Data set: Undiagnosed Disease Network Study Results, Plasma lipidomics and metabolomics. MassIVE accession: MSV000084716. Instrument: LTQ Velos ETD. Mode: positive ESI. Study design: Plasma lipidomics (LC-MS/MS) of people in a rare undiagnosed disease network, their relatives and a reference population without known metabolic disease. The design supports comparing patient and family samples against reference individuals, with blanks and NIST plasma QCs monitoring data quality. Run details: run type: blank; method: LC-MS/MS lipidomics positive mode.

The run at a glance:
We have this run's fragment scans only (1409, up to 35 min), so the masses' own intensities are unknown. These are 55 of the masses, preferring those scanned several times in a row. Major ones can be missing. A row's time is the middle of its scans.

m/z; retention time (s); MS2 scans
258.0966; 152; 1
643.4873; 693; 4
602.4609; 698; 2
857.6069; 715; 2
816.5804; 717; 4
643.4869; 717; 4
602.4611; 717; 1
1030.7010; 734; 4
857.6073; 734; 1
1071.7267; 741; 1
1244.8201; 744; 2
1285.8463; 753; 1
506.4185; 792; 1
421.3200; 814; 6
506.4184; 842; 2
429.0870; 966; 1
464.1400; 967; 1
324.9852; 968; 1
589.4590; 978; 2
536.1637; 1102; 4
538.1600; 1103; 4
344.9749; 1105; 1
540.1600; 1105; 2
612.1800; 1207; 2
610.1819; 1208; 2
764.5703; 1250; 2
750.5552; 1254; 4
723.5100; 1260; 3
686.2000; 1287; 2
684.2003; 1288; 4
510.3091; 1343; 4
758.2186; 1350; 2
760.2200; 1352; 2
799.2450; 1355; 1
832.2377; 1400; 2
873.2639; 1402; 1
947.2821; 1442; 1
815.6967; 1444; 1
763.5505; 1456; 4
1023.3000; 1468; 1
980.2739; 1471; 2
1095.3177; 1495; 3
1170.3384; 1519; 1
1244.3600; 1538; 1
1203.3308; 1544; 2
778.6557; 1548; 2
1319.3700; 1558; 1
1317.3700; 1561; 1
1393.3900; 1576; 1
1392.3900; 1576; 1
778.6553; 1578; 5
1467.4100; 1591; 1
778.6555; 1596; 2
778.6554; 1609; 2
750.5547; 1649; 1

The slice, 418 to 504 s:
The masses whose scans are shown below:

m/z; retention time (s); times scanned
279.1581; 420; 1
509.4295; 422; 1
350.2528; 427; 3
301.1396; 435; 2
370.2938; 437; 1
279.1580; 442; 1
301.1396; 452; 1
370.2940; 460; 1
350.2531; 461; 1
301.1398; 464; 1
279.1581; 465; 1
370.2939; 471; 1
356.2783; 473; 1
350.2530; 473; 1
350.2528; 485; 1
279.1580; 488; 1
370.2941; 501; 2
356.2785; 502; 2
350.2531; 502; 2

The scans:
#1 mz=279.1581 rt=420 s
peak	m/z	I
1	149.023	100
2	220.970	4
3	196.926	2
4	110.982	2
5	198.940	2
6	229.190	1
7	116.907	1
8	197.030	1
Ion C16H23O4+, likely [M+H]+ of C16H22O4; structure open. Class: Benzene and substituted derivatives.
Assigned peaks:
149.023 C8H5O3+

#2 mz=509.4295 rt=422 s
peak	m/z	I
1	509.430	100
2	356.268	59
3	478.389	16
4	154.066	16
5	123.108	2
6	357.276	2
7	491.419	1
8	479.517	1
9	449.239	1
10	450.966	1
Losses from the precursor: CH5N to 478.389. Candidate ion formulas, none certain: C30H57N2O4+ 0.86. The first would be C30H56N2O4 as [M+H]+. Under C30H57N2O4+: assigned ions: 478.389 C29H52NO4+, 154.066 C11H8N+. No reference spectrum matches.

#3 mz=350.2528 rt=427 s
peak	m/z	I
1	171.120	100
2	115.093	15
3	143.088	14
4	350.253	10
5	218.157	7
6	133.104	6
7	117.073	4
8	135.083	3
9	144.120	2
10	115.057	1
Candidate ion formulas, none certain: C21H36NOS+ 0.33. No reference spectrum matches.

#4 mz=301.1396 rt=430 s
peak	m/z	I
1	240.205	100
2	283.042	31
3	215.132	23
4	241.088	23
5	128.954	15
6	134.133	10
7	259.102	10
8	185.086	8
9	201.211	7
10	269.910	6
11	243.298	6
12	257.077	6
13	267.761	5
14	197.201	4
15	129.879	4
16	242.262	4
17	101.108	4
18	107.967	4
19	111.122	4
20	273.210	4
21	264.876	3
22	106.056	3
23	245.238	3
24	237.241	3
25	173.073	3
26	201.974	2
Composition C16H22NaO4+; not identified further. This ion alone may not settle the call.

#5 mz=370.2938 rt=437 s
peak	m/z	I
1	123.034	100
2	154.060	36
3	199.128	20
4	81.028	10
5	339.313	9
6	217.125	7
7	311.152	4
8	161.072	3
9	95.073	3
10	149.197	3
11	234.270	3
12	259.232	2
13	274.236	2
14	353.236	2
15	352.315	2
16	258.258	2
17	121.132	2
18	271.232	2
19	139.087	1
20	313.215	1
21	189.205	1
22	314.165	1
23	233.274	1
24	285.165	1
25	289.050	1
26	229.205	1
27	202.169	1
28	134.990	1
Best ion formula, uncertain: C21H40NO4+. This scan alone may not settle the call. Some main peaks are unassigned, so the spectrum may be mixed.

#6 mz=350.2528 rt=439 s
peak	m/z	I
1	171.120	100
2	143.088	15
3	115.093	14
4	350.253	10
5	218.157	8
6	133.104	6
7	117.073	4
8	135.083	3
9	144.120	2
Candidate ion formulas, none certain: C21H36NOS+ 0.33. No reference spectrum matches.

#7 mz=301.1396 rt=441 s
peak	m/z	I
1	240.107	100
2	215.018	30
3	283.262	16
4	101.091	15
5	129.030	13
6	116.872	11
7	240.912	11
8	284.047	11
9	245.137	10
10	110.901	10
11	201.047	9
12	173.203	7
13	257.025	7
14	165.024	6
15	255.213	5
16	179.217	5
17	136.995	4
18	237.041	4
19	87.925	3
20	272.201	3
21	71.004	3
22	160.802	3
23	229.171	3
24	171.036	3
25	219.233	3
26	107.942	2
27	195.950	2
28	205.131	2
Composition C16H22NaO4+; not identified further. This ion alone may not settle the call.

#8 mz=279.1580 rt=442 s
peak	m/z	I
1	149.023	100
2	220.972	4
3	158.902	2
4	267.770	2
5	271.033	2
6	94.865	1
Ion C16H23O4+, likely [M+H]+ of C16H22O4; structure open. Class: Benzene and substituted derivatives.
Assigned peaks:
149.023 C8H5O3+

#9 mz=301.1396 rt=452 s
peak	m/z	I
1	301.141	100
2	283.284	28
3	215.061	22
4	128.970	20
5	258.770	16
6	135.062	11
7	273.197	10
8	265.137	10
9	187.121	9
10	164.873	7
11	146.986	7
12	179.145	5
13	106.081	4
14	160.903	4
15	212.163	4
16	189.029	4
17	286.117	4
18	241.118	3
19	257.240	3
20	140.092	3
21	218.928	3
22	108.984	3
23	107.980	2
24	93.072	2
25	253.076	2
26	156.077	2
Composition C16H22NaO4+; not identified further. This ion alone may not settle the call.

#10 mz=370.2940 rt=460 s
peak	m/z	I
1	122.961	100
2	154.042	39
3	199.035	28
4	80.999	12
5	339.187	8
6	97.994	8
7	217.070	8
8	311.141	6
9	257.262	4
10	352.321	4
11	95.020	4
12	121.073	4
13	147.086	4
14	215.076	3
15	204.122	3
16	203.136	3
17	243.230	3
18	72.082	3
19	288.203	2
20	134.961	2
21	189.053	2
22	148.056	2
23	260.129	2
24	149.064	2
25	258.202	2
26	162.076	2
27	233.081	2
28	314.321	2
Best ion formula, uncertain: C21H40NO4+. This scan alone may not settle the call.

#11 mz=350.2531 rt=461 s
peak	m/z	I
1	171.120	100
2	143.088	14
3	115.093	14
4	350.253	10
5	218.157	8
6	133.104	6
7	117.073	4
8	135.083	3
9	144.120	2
Candidate ion formulas, none certain: C21H36NOS+ 0.33. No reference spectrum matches.

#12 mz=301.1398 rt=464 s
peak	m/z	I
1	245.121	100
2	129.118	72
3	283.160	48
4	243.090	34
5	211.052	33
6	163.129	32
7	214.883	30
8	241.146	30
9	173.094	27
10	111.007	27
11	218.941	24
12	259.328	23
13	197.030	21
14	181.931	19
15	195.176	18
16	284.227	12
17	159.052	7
Composition C16H22NaO4+; not identified further. This ion alone may not settle the call.

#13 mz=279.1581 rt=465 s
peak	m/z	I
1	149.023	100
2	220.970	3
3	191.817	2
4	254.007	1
Ion C16H23O4+, likely [M+H]+ of C16H22O4; structure open. Class: Benzene and substituted derivatives.
Structure candidates for C16H22O4 [M+H]+, most likely first:
Dibutyl phthalate, CCCCOC(=O)c1ccccc1C(=O)OCCCC: 0.26
Octyl hydrogen phthalate, CCCCCCCCOC(=O)c1ccccc1C(=O)O: 0.07
Diisobutyl phthalate, CC(C)COC(=O)c1ccccc1C(=O)OCC(C)C: 0.06
not listed: 0.61
Assigned peaks:
149.023 C8H5O3+

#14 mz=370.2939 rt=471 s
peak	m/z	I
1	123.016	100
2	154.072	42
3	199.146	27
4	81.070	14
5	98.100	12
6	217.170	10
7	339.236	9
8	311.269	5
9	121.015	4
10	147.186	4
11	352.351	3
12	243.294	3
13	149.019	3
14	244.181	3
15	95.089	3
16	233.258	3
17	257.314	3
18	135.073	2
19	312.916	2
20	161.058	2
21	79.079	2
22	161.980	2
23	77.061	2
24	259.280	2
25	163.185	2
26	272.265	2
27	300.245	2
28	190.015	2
Best ion formula, uncertain: C21H40NO4+. This scan alone may not settle the call. Some main peaks are unassigned, so the spectrum may be mixed.

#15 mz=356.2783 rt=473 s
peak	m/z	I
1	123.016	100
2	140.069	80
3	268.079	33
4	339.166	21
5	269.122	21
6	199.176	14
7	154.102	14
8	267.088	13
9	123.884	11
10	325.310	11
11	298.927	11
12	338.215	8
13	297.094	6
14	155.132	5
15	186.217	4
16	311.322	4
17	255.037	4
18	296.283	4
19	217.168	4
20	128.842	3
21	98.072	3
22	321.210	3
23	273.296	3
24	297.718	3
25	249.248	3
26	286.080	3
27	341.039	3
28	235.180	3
Best ion formula, uncertain: C20H38NO4+. Some main peaks are unassigned, so the spectrum may be mixed.

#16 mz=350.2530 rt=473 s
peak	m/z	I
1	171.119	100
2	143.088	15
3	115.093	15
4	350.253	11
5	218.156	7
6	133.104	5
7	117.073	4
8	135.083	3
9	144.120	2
Candidate ion formulas, none certain: C21H36NOS+ 0.30. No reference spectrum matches.

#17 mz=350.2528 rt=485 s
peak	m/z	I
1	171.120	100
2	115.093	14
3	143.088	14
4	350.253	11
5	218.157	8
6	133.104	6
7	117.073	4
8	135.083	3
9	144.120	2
Candidate ion formulas, none certain: C21H36NOS+ 0.31. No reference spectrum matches.

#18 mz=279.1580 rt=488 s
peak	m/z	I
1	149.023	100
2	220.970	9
Ion C16H23O4+, likely [M+H]+ of C16H22O4; structure open. Class: Benzene and substituted derivatives. This scan alone may not settle the call.
Structure candidates for C16H22O4 [M+H]+, most likely first:
Diisobutyl phthalate, CC(C)COC(=O)c1ccccc1C(=O)OCC(C)C: 0.27
Dibutyl phthalate, CCCCOC(=O)c1ccccc1C(=O)OCCCC: 0.08
Octyl hydrogen phthalate, CCCCCCCCOC(=O)c1ccccc1C(=O)O: 0.06
not listed: 0.59
Assigned peaks:
149.023 C8H5O3+

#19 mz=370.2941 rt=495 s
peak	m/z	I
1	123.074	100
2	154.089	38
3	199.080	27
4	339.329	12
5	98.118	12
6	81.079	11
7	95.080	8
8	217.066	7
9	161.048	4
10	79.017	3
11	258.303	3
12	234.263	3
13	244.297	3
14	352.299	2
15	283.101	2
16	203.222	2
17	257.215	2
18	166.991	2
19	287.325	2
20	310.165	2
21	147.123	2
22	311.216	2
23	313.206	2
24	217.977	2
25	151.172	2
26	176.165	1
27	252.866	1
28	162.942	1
Best ion formula, uncertain: C21H40NO4+. This scan alone may not settle the call. Some main peaks are unassigned, so the spectrum may be mixed.

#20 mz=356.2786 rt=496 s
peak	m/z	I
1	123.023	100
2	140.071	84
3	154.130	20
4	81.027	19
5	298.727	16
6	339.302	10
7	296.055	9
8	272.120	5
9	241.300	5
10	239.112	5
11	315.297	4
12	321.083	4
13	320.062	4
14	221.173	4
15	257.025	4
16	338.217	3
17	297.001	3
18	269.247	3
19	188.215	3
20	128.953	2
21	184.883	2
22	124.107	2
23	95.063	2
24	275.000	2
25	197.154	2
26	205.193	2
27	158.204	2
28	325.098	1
Best ion formula, uncertain: C20H38NO4+.

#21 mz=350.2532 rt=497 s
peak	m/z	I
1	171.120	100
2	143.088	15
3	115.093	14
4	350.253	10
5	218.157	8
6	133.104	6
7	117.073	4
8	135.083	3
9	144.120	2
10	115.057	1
Candidate ion formulas, none certain: C21H36NOS+ 0.37. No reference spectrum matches.

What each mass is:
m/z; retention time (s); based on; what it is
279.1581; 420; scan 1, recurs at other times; probably C16H22O4 [M+H]+ (perhaps background, or a peak's tail)
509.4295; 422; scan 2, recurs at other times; not assigned (perhaps background, or a peak's tail)
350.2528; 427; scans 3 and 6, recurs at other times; not assigned (perhaps background, or a peak's tail)
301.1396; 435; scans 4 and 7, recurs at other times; probably C16H22NaO4+ (perhaps background, or a peak's tail)
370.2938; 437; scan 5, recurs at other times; tentatively C21H40NO4+ (the spectrum may be mixed) (perhaps background, or a peak's tail)
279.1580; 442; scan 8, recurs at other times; probably C16H22O4 [M+H]+ (perhaps background, or a peak's tail)
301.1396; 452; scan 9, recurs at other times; probably C16H22NaO4+ (perhaps background, or a peak's tail)
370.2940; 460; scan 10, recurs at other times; tentatively C21H40NO4+ (perhaps background, or a peak's tail)
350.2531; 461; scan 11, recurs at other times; not assigned (perhaps background, or a peak's tail)
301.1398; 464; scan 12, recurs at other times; probably C16H22NaO4+ (perhaps background, or a peak's tail)
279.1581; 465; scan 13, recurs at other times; probably C16H22O4 [M+H]+ (perhaps background, or a peak's tail)
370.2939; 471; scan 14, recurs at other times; tentatively C21H40NO4+ (the spectrum may be mixed) (perhaps background, or a peak's tail)
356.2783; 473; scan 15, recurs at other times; tentatively C20H38NO4+ (the spectrum may be mixed) (perhaps background, or a peak's tail)
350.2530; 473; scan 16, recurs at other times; not assigned (perhaps background, or a peak's tail)
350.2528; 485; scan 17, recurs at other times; not assigned (perhaps background, or a peak's tail)
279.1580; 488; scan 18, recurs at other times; probably C16H22O4 [M+H]+ (perhaps background, or a peak's tail)
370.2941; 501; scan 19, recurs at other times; tentatively C21H40NO4+ (the spectrum may be mixed) (perhaps background, or a peak's tail)
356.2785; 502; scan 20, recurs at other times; tentatively C20H38NO4+ (perhaps background, or a peak's tail)
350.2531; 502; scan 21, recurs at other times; not assigned (perhaps background, or a peak's tail)